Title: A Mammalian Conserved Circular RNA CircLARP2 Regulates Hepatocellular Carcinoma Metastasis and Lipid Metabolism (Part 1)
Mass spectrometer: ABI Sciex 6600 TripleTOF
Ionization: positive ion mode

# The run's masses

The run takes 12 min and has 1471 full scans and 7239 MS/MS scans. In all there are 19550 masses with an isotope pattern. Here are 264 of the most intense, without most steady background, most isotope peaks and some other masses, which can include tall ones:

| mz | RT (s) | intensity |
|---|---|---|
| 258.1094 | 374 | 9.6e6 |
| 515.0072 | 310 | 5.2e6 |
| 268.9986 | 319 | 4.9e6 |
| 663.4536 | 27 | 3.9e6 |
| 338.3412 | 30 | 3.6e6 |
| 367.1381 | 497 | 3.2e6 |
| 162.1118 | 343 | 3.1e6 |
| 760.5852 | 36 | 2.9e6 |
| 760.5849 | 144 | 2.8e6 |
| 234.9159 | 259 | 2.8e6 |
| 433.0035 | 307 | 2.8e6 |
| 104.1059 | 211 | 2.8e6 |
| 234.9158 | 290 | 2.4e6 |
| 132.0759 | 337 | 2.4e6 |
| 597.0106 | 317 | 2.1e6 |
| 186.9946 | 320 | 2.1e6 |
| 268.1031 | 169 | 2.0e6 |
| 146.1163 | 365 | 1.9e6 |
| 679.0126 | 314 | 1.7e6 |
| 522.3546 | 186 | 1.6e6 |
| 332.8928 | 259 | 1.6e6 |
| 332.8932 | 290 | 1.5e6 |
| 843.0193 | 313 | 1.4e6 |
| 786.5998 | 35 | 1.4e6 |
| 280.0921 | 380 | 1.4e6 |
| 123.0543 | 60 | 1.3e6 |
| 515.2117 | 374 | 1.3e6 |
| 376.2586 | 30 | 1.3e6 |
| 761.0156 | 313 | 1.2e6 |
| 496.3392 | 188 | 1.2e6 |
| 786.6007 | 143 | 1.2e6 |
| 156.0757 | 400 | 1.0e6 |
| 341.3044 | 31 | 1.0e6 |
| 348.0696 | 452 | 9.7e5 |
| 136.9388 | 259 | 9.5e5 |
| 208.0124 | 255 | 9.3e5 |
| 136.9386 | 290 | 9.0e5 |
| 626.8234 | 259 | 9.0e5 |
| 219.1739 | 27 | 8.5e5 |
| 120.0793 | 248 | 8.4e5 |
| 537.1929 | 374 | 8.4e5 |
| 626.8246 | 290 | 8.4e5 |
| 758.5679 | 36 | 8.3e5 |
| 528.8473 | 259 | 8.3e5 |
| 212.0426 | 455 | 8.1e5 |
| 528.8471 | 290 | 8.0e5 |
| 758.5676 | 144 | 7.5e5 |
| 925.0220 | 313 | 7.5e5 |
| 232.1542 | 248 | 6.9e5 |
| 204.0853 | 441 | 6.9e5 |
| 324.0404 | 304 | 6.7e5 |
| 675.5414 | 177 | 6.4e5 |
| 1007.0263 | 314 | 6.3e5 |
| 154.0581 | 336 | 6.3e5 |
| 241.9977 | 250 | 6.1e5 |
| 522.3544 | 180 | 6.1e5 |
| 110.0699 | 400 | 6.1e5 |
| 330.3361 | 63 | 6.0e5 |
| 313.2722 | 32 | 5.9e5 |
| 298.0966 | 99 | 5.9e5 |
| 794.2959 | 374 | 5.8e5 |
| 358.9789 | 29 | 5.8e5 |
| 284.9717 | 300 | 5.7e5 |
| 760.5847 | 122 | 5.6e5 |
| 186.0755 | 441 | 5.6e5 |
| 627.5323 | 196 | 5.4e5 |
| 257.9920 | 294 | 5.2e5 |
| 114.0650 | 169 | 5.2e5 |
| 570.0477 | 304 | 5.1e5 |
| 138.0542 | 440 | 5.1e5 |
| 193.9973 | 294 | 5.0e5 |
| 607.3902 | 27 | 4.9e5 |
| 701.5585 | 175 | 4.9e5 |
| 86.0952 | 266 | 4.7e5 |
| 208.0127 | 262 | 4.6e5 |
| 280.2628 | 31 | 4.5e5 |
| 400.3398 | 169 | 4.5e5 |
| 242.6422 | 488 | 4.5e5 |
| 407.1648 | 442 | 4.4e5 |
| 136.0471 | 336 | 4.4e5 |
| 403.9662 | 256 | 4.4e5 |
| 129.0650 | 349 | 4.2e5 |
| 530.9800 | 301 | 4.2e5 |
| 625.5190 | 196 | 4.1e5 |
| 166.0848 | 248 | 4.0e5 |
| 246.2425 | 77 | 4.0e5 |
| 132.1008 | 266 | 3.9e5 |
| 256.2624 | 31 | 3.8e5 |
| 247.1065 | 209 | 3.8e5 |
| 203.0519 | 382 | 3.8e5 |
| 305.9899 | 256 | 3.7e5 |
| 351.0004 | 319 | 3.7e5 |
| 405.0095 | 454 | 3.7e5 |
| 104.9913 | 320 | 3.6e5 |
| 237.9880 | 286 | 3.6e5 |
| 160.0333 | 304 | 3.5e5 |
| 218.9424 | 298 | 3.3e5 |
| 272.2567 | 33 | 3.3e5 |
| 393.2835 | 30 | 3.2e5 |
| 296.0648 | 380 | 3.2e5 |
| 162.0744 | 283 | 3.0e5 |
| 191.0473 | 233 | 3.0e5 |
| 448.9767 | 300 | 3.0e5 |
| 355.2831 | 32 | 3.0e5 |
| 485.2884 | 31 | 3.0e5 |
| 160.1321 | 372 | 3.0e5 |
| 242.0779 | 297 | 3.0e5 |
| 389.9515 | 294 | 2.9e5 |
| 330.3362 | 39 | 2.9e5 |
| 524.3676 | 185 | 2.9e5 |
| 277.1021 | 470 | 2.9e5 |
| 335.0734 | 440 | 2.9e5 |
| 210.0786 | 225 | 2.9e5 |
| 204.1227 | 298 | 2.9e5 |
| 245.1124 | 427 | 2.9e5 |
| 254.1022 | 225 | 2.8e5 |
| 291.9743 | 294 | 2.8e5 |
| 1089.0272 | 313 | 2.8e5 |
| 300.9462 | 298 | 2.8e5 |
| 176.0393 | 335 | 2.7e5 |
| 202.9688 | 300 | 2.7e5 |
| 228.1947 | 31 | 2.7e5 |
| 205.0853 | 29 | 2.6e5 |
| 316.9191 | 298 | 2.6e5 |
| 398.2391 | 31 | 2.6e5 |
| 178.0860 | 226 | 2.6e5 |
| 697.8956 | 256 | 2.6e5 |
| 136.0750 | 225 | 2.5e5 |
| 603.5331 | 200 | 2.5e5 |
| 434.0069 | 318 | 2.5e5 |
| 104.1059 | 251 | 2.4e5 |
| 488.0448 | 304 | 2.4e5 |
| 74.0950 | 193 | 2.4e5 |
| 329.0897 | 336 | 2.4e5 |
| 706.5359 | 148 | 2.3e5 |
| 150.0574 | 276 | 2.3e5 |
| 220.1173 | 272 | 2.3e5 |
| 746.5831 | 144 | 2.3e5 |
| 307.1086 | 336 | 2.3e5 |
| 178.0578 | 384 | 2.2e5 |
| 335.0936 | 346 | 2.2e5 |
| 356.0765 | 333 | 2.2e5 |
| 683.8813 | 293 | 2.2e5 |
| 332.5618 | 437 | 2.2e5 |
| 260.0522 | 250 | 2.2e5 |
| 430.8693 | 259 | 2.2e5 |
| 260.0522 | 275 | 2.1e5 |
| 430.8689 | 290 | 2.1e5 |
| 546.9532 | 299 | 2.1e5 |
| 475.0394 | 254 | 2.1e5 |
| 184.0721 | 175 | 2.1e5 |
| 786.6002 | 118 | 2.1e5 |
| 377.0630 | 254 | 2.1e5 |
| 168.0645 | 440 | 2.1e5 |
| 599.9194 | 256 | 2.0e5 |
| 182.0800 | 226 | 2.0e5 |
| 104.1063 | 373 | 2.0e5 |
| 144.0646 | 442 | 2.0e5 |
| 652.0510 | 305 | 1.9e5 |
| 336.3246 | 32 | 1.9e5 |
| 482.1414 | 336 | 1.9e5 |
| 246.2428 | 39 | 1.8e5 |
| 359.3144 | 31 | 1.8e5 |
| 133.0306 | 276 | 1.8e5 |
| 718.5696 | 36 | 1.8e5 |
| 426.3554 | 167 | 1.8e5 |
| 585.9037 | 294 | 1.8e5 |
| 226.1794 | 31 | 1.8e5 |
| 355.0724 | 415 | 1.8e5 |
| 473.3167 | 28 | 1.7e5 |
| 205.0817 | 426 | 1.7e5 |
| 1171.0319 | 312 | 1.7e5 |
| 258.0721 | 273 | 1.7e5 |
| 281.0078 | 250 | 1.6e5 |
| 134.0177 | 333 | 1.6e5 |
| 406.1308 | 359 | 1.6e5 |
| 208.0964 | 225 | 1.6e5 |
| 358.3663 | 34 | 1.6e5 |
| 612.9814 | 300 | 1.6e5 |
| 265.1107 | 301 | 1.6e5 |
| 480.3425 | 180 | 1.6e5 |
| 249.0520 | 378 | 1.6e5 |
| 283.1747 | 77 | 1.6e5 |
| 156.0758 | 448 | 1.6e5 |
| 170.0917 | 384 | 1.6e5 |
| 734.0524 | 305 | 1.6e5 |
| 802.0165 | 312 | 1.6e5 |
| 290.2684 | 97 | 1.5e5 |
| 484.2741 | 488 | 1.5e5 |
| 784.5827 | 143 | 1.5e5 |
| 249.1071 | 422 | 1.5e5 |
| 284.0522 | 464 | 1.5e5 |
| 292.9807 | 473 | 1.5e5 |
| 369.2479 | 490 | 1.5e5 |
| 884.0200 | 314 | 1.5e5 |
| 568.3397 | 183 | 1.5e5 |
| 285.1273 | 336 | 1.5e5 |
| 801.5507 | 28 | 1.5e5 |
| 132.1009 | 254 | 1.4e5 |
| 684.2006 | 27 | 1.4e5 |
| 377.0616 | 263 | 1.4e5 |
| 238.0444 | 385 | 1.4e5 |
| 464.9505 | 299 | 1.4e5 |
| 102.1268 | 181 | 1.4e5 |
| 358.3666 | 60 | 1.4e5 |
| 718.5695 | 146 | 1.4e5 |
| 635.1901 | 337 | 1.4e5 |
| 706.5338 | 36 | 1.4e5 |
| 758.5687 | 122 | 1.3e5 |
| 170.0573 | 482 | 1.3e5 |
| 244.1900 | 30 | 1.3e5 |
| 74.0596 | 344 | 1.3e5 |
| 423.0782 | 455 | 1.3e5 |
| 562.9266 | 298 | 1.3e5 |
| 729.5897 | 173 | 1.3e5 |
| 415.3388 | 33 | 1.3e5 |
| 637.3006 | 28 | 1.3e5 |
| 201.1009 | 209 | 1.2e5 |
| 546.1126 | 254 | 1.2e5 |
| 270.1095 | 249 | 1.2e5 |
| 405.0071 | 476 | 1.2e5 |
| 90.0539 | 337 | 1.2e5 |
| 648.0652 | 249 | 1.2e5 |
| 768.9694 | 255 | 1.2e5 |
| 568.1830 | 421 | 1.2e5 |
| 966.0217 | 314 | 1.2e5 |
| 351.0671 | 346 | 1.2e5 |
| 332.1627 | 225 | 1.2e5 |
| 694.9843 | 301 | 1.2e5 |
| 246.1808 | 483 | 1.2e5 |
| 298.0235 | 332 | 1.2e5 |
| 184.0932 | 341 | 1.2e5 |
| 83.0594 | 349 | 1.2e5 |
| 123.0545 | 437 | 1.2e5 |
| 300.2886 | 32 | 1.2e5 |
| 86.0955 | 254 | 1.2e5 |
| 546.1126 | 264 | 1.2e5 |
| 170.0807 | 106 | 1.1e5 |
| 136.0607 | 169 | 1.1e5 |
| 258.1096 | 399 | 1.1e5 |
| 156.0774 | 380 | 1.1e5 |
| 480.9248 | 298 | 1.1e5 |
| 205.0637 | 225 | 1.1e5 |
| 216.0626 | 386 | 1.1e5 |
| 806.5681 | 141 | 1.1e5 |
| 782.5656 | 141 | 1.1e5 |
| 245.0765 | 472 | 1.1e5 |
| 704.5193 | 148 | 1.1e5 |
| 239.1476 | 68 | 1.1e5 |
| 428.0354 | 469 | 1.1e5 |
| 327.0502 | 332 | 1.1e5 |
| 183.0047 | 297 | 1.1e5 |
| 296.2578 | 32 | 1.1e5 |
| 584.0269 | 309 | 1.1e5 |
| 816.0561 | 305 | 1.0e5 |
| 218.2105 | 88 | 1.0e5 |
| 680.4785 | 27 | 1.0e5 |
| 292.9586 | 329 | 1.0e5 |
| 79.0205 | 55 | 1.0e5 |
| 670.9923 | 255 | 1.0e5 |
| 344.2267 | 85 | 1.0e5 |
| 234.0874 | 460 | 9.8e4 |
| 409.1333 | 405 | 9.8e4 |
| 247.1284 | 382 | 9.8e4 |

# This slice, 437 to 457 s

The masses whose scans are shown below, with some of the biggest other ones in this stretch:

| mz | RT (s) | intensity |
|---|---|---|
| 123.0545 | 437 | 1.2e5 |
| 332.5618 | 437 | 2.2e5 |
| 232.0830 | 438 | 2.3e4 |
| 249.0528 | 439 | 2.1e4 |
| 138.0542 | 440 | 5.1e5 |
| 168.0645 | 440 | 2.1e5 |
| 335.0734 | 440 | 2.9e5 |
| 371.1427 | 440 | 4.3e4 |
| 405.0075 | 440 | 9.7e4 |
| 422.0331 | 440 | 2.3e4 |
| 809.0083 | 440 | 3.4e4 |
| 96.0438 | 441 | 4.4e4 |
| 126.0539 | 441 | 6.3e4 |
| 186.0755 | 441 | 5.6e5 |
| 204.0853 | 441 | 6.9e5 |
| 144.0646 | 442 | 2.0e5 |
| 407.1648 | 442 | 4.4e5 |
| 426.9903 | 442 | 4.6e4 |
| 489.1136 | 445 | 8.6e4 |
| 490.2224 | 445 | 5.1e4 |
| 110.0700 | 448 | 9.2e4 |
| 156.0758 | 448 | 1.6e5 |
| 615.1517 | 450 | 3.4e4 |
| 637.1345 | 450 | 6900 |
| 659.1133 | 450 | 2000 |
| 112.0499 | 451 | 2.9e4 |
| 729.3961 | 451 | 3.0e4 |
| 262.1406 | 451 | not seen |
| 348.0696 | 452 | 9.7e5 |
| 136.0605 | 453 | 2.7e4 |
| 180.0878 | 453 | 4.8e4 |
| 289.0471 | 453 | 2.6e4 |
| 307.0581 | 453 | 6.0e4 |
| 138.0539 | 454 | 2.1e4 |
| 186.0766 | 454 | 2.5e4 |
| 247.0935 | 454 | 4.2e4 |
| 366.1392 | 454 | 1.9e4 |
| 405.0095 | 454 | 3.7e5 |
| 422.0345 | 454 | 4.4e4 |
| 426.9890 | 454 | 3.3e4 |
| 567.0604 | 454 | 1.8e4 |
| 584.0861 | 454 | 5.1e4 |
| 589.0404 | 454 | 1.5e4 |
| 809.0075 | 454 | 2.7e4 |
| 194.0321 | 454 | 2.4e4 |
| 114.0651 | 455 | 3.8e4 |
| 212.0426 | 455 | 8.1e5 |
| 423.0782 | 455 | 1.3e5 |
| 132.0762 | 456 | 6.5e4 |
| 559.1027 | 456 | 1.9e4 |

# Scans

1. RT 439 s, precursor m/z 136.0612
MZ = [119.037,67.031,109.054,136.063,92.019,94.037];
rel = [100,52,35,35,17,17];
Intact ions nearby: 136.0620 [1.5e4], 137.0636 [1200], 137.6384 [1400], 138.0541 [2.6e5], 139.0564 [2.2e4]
Ion formula C5H6N5+; adduct and structure open.

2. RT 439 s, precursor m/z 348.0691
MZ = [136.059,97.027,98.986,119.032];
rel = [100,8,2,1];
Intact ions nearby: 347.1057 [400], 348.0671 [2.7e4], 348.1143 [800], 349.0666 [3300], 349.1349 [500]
Tentatively adenosine 5'-monophosphate, Nc1ncnc2c1ncn2C1OC(COP(=O)(O)O)C(O)C1O (C10H14N5O7P, [M+H]+). Confidence 0.69. Class: Purine nucleotides.
Ranked candidates for C10H14N5O7P [M+H]+:
- adenosine 5'-monophosphate, Nc1ncnc2c1ncn2C1OC(COP(=O)(O)O)C(O)C1O 0.69
- 2'-Adenylic acid, Nc1ncnc2c1ncn2C1OC(CO)C(O)C1OP(=O)(O)O 0.04
- 3'-AMP, Nc1ncnc2c1ncn2C1OC(CO)C(OP(=O)(O)O)C1O 0.03
- other 0.24
Annotated peaks:
- 136.059: C4H10NO4+

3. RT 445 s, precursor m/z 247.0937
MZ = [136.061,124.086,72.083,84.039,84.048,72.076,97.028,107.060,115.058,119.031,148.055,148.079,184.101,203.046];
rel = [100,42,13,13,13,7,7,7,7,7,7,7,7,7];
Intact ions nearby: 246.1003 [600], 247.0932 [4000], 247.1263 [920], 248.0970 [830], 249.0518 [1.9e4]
Ion formula C10H11N6O2+; adduct and structure open. A better scan would help confirm this. Confidence 0.93.
Ranked candidates for C10H10N6O2 [M+H]+:
- Nc1ncnc2c1ncn2C1CCC(=O)NC1=O (in silico) 0.08
- O=C1CCC(C(=O)Nc2ncnc3nc[nH]c23)N1 (in silico) 0.04
- other 0.88
Annotated peaks:
- 97.028: C5H5O2+
- 107.060: C6H7N2+
- 136.061: C5H6N5+

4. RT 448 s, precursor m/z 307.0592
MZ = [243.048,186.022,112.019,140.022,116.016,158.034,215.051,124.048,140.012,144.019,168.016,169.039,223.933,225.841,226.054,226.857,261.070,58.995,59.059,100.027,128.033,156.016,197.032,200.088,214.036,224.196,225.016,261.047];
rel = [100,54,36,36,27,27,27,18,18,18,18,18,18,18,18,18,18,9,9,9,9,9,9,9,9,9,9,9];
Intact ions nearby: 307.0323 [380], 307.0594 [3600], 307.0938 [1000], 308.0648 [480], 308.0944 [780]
Likely formula C10H14N2O7S ([M+H]+, ion C10H15N2O7S+). A better scan would help confirm this. Confidence 0.91.
Annotated peaks:
- 58.995: C2H3S+
- 59.059: C2H7N2+
- 116.016: C4H6NOS+
- 128.033: C5H6NO3+
- 186.022: C7H8NO3S+
- 214.036: C8H8NO6+
- 243.048: C10H11O7+
- 261.070: C9H13N2O7+

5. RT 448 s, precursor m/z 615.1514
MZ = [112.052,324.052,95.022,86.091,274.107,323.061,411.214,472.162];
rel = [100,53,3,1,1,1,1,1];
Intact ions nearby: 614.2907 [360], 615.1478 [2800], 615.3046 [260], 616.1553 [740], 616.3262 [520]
Tentatively CMP-N-acetyl-beta-neuraminate, CC(=O)NC1C(O)CC(OP(=O)(O)OCC2OC(n3ccc(N)nc3=O)C(O)C2O)(C(=O)O)OC1C(O)C(O)CO (C20H31N4O16P, [M+H]+). Confidence 0.65.
Ranked candidates for C20H31N4O16P [M+H]+:
- CMP-N-acetyl-beta-neuraminate, CC(=O)NC1C(O)CC(OP(=O)(O)OCC2OC(n3ccc(N)nc3=O)C(O)C2O)(C(=O)O)OC1C(O)C(O)CO 0.65
- other 0.35

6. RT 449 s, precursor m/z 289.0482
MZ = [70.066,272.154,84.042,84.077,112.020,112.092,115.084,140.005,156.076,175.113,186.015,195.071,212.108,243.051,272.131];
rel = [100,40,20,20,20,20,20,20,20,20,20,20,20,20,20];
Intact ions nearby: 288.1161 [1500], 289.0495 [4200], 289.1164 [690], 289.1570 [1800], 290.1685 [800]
Ion formula C10H13N2O6S+; adduct and structure open. This ion alone may not settle the call.

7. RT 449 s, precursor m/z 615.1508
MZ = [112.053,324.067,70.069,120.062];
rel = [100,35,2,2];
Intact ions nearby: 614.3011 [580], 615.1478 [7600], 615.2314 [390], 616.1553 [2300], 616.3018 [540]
Tentatively CMP-N-acetyl-beta-neuraminate, CC(=O)NC1C(O)CC(OP(=O)(O)OCC2OC(n3ccc(N)nc3=O)C(O)C2O)(C(=O)O)OC1C(O)C(O)CO (C20H31N4O16P, [M+H]+). Confidence 0.60.
Ranked candidates for C20H31N4O16P [M+H]+:
- CMP-N-acetyl-beta-neuraminate, CC(=O)NC1C(O)CC(OP(=O)(O)OCC2OC(n3ccc(N)nc3=O)C(O)C2O)(C(=O)O)OC1C(O)C(O)CO 0.60
- other 0.40

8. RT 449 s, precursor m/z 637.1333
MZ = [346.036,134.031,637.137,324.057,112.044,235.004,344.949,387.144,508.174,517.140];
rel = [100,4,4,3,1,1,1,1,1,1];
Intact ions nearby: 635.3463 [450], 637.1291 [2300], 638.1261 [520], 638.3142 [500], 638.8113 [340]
Comes out with scan 5, and together they fit one molecule, C20H31N4O16P, as [M+H]+ there and [M+Na]+ here. [M+Na]+ of C20H31N4O16P, probably CMP-N-acetyl-beta-neuraminate, CC(=O)NC1C(O)CC(OP(=O)(O)OCC2OC(n3ccc(N)nc3=O)C(O)C2O)(C(=O)O)OC1C(O)C(O)CO. Confidence 0.78. Class: Pyrimidine nucleotides.
Ranked candidates for C20H31N4O16P [M+Na]+:
- CMP-N-acetyl-beta-neuraminate, CC(=O)NC1C(O)CC(OP(=O)(O)OCC2OC(n3ccc(N)nc3=O)C(O)C2O)(C(=O)O)OC1C(O)C(O)CO 0.78
- other 0.22
Annotated peaks:
- 134.031: C4H5N3NaO+
- 637.137: C20H31N4NaO16P+ (precursor)

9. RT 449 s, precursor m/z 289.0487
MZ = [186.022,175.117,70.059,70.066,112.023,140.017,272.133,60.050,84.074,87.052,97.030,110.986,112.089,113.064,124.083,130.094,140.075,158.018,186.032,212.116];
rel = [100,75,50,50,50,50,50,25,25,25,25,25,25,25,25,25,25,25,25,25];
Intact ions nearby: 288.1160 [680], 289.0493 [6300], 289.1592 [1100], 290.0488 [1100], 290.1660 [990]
Ion formula C10H13N2O6S+; adduct and structure open. This ion alone may not settle the call.

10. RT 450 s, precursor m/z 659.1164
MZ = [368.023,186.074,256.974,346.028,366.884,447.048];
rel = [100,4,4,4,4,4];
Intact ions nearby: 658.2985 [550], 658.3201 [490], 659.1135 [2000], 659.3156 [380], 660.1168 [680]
Appears at about the same time as scan 8, and the two masses fit one molecule, C20H31N4O16P, as [M+Na]+ there and [M+2Na-H]+ here. Going by this scan only: Formula candidates: C18H28N4NaO21+ 0.08. The spectrum may be mixed.

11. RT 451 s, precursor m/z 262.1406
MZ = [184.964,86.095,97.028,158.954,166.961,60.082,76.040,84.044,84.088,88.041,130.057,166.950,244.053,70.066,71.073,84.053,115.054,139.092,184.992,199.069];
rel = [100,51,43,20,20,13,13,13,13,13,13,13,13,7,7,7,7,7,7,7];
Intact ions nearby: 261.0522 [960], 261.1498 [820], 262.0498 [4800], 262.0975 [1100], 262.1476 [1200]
Fragments with one fitting formula: 88.041 C3H6NO2+, 84.044 C4H6NO+, 76.040 C2H6NO2+, 70.066 C4H8N+, 60.082 C3H10N+.

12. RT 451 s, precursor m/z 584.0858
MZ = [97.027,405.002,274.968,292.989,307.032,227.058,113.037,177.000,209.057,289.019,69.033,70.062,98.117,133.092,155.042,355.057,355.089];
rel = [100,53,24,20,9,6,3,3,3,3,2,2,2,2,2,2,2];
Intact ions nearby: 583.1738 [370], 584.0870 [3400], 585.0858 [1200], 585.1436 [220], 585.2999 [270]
[M+NH4]+ of C15H24N2O17P2; a weak lead is Uridine diphosphate glucose, O=c1nc(O)ccn1C1OC(COP(=O)(O)OP(=O)(O)OC2OC(CO)C(O)C(O)C2O)C(O)C1O or something close to it. Confidence 0.57. Class: Pyrimidine nucleotides.

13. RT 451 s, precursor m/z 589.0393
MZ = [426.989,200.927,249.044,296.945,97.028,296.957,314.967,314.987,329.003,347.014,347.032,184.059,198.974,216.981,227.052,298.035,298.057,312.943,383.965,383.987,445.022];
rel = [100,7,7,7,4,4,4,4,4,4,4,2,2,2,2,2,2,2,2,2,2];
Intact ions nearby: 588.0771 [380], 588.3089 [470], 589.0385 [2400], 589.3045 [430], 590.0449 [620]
Appears at about the same time as scan 12, and the two masses fit one molecule, C15H24N2O17P2, as [M+NH4]+ there and [M+Na]+ here. Formula C15H24N2O17P2, ion [M+Na]+. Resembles Uridine diphosphate glucose (O=c1ccn(C2OC(COP(=O)(O)OP(=O)(O)OC3OC(CO)C(O)C(O)C3O)C(O)C2O)c(=O)[nH]1) but not peak for peak; possibly an isomer.

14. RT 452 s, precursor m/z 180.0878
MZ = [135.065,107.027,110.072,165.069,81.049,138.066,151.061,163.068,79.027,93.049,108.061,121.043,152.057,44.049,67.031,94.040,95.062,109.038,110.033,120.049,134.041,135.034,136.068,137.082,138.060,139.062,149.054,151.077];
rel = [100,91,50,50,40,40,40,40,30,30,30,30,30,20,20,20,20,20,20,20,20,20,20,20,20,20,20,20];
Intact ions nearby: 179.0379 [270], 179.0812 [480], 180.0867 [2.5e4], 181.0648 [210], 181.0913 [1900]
Tentative composition C7H10N5O+. Much of the strong signal is not assigned to this ion.

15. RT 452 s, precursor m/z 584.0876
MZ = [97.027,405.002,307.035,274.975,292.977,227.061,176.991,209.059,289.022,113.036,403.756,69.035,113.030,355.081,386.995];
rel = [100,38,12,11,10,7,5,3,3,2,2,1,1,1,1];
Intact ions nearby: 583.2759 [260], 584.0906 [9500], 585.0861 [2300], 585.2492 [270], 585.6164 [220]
[M+NH4]+ of C15H24N2O17P2; a weak lead is Uridine diphosphate glucose, O=c1nc(O)ccn1C1OC(COP(=O)(O)OP(=O)(O)OC2OC(CO)C(O)C(O)C2O)C(O)C1O or something close to it. Confidence 0.59. Class: Pyrimidine nucleotides.

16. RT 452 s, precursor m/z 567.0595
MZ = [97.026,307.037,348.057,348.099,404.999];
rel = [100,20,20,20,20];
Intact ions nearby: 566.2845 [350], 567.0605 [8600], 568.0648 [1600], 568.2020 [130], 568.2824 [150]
Comes out with scan 12, and together they fit one molecule, C15H24N2O17P2, as [M+NH4]+ there and [M+H]+ here. The ion is then C15H25N2O17P2+.

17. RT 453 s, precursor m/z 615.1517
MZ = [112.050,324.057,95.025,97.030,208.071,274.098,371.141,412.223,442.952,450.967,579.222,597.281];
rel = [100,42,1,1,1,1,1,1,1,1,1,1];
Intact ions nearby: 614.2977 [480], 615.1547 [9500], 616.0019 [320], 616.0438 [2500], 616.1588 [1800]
Comes out with scan 8, and together they fit one molecule, C20H31N4O16P, as [M+Na]+ there and [M+H]+ here. [M+H]+ of C20H31N4O16P, probably CMP-N-acetyl-beta-neuraminate, CC(=O)NC1C(O)CC(OP(=O)(O)OCC2OC(n3ccc(N)nc3=O)C(O)C2O)(C(=O)O)OC1C(O)C(O)CO. Confidence 0.79. Class: Pyrimidine nucleotides.
Ranked candidates for C20H31N4O16P [M+H]+:
- CMP-N-acetyl-beta-neuraminate, CC(=O)NC1C(O)CC(OP(=O)(O)OCC2OC(n3ccc(N)nc3=O)C(O)C2O)(C(=O)O)OC1C(O)C(O)CO 0.79
- other 0.21
Annotated peaks:
- 112.050: C4H6N3O+ from *n1ccc(N)nc1=O

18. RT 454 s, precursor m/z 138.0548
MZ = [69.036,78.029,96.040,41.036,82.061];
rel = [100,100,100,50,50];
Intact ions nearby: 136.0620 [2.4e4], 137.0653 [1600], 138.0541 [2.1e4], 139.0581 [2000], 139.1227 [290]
Ion formula C7H8NO2+; adduct and structure open. May be an in-source fragment. Much of the strong signal is not assigned to this ion.

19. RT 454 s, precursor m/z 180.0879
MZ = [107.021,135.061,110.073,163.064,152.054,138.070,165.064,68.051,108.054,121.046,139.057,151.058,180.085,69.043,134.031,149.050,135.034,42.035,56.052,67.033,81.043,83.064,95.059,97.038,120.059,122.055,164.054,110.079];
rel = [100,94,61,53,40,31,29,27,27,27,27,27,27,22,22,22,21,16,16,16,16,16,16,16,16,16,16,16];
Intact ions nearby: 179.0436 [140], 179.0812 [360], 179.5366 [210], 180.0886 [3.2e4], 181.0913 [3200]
Tentative composition C7H10N5O+. A better scan would help confirm this. Much of the strong signal is not assigned to this ion.

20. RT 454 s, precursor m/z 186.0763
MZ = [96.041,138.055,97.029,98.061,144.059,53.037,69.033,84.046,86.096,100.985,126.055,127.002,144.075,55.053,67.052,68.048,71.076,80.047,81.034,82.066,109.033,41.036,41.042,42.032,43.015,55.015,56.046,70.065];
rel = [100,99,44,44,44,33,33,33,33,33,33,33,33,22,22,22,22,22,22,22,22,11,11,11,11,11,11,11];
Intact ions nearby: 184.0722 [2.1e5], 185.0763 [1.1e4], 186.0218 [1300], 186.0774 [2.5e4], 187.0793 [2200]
Ion formula C8H12NO4+; adduct and structure open. Confidence 0.98. Class: Organooxygen compounds. This ion alone may not settle the call.
Annotated peaks:
- 53.037: C4H5+
- 55.053: C4H7+
- 68.048: C4H6N+
- 69.033: C4H5O+
- 70.065: C4H8N+
- 81.034: C5H5O+
- 82.066: C5H8N+
- 86.096: C5H12N+
- 97.029: C5H5O2+
- 98.061: C5H8NO+
- 126.055: C6H8NO2+
- 127.002: C5H3O4+
- 138.055: C7H8NO2+

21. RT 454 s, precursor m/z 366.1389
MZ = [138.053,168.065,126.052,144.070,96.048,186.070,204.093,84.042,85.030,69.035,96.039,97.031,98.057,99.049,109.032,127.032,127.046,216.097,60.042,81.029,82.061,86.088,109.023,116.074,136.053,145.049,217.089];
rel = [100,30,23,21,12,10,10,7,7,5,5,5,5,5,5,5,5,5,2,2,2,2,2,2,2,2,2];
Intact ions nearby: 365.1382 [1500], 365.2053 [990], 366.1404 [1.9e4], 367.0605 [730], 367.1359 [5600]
Tentative composition C14H24NO10+. May be an in-source fragment. Confidence 0.80.
Annotated peaks:
- 69.035: C4H5O+
- 168.065: C8H10NO3+

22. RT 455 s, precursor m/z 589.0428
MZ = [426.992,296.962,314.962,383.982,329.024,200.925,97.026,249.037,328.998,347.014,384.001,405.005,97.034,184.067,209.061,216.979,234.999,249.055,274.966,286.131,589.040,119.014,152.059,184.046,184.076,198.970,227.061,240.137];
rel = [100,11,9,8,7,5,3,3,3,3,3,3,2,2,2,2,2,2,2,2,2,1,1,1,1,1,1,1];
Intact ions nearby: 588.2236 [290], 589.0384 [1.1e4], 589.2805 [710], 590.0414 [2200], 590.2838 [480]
Elutes with scan 12, and the two masses fit one molecule, C15H24N2O17P2, as [M+NH4]+ there and [M+Na]+ here. [M+Na]+ of C15H24N2O17P2; a weak lead is Uridine diphosphate glucose, O=c1nc(O)ccn1C1OC(COP(=O)(O)OP(=O)(O)OC2OC(CO)C(O)C(O)C2O)C(O)C1O or something close to it. Confidence 0.64.
Annotated peaks:
- 426.992: C9H14N2NaO12P2+
- 589.040: C15H24N2NaO17P2+ (precursor)

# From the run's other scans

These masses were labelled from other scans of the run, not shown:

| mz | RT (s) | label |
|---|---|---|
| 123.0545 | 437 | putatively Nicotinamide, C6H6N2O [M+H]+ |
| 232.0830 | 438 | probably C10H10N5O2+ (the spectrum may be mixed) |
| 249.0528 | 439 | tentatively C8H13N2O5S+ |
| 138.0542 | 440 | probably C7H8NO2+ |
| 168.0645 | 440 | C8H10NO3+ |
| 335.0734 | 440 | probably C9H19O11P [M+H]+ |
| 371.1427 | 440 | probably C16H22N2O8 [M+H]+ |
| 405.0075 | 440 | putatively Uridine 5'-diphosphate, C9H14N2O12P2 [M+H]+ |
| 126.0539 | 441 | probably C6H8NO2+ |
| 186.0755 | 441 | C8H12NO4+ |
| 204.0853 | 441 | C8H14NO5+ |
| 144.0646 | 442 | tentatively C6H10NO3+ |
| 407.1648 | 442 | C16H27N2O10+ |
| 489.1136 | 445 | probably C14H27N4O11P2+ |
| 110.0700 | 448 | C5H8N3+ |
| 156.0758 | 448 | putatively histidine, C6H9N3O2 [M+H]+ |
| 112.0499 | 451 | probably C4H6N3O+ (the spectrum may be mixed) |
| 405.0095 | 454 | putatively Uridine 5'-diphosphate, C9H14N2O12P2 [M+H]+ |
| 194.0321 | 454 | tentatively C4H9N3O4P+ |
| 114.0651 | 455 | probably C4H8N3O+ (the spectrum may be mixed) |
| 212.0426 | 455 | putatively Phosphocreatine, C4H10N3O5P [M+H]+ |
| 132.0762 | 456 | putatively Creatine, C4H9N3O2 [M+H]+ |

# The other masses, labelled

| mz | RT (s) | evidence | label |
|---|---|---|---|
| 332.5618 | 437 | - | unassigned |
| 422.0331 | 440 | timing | probably [M+NH4]+ of the molecule that gives 405.0075 (putatively Uridine 5'-diphosphate) |
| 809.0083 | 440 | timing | probably [2M+H]+ of the molecule that gives 405.0075 (putatively Uridine 5'-diphosphate) |
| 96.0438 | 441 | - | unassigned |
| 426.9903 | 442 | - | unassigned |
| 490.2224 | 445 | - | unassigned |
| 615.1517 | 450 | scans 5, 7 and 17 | likely CMP-N-acetyl-beta-neuraminate, C20H31N4O16P [M+H]+ |
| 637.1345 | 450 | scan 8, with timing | probably [M+Na]+ of the molecule that gives 615.1517 (likely CMP-N-acetyl-beta-neuraminate) |
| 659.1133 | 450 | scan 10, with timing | probably [M+2Na-H]+ of the molecule that gives 615.1517 (likely CMP-N-acetyl-beta-neuraminate) |
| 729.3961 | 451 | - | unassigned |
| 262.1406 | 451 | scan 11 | unassigned |
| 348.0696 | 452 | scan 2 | tentatively adenosine 5'-monophosphate, C10H14N5O7P [M+H]+ |
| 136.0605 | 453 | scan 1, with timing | C5H6N5+, probably an in-source fragment of the molecule that gives 348.0696 (tentatively adenosine 5'-monophosphate) |
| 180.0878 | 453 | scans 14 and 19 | tentatively C7H10N5O+ (the spectrum may be mixed) |
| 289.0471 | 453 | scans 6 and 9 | probably C10H13N2O6S+ |
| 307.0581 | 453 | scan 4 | probably C10H14N2O7S [M+H]+ |
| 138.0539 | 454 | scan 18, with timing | C7H8NO2+, probably an in-source fragment of the molecule that gives 366.1392 (tentatively C14H24NO10+) |
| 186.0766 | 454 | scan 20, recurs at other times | probably C8H12NO4+ (perhaps background, or a peak's tail) |
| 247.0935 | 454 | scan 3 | probably C10H11N6O2+ |
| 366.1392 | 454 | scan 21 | tentatively C14H24NO10+ |
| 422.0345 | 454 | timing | probably [M+NH4]+ of the molecule that gives 405.0095 (putatively Uridine 5'-diphosphate) |
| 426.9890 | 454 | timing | probably [M+Na]+ of the molecule that gives 405.0095 (putatively Uridine 5'-diphosphate) |
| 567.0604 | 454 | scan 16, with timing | probably [M+H]+ of the molecule that gives 584.0861 (tentatively Uridine diphosphate glucose or an isomer) |
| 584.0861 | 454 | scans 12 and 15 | tentatively Uridine diphosphate glucose or an isomer, C15H24N2O17P2 [M+NH4]+ |
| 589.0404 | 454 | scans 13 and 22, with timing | probably [M+Na]+ of the molecule that gives 584.0861 (tentatively Uridine diphosphate glucose or an isomer) |
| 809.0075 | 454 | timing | probably [2M+H]+ of the molecule that gives 405.0095 (putatively Uridine 5'-diphosphate) |
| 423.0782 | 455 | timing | probably [2M+H]+ of the molecule that gives 212.0426 (putatively Phosphocreatine) |
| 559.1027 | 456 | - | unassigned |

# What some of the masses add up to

- At 440 s, 3 masses probably come from one molecule, putatively Uridine 5'-diphosphate (C9H14N2O12P2): 405.0075 [M+H]+, 422.0331 [M+NH4]+ and 809.0083 [2M+H]+.
- At 450 s, 3 masses probably come from one molecule, likely CMP-N-acetyl-beta-neuraminate (C20H31N4O16P): 615.1517 [M+H]+, 637.1345 [M+Na]+ and 659.1133 [M+2Na-H]+.
- At 452 s, 2 masses probably come from one molecule, tentatively adenosine 5'-monophosphate (C10H14N5O7P): 348.0696 [M+H]+ and 136.0605 fragment.
- At 454 s, 4 masses probably come from one molecule, putatively Uridine 5'-diphosphate (C9H14N2O12P2): 405.0095 [M+H]+, 426.9890 [M+Na]+, 422.0345 [M+NH4]+ and 809.0075 [2M+H]+.
- At 454 s, 3 masses probably come from one molecule, tentatively Uridine diphosphate glucose or an isomer (C15H24N2O17P2): 584.0861 [M+NH4]+, 567.0604 [M+H]+ and 589.0404 [M+Na]+.
- At 455 s, 2 masses probably come from one molecule, putatively Phosphocreatine (C4H10N3O5P): 212.0426 [M+H]+ and 423.0782 [2M+H]+.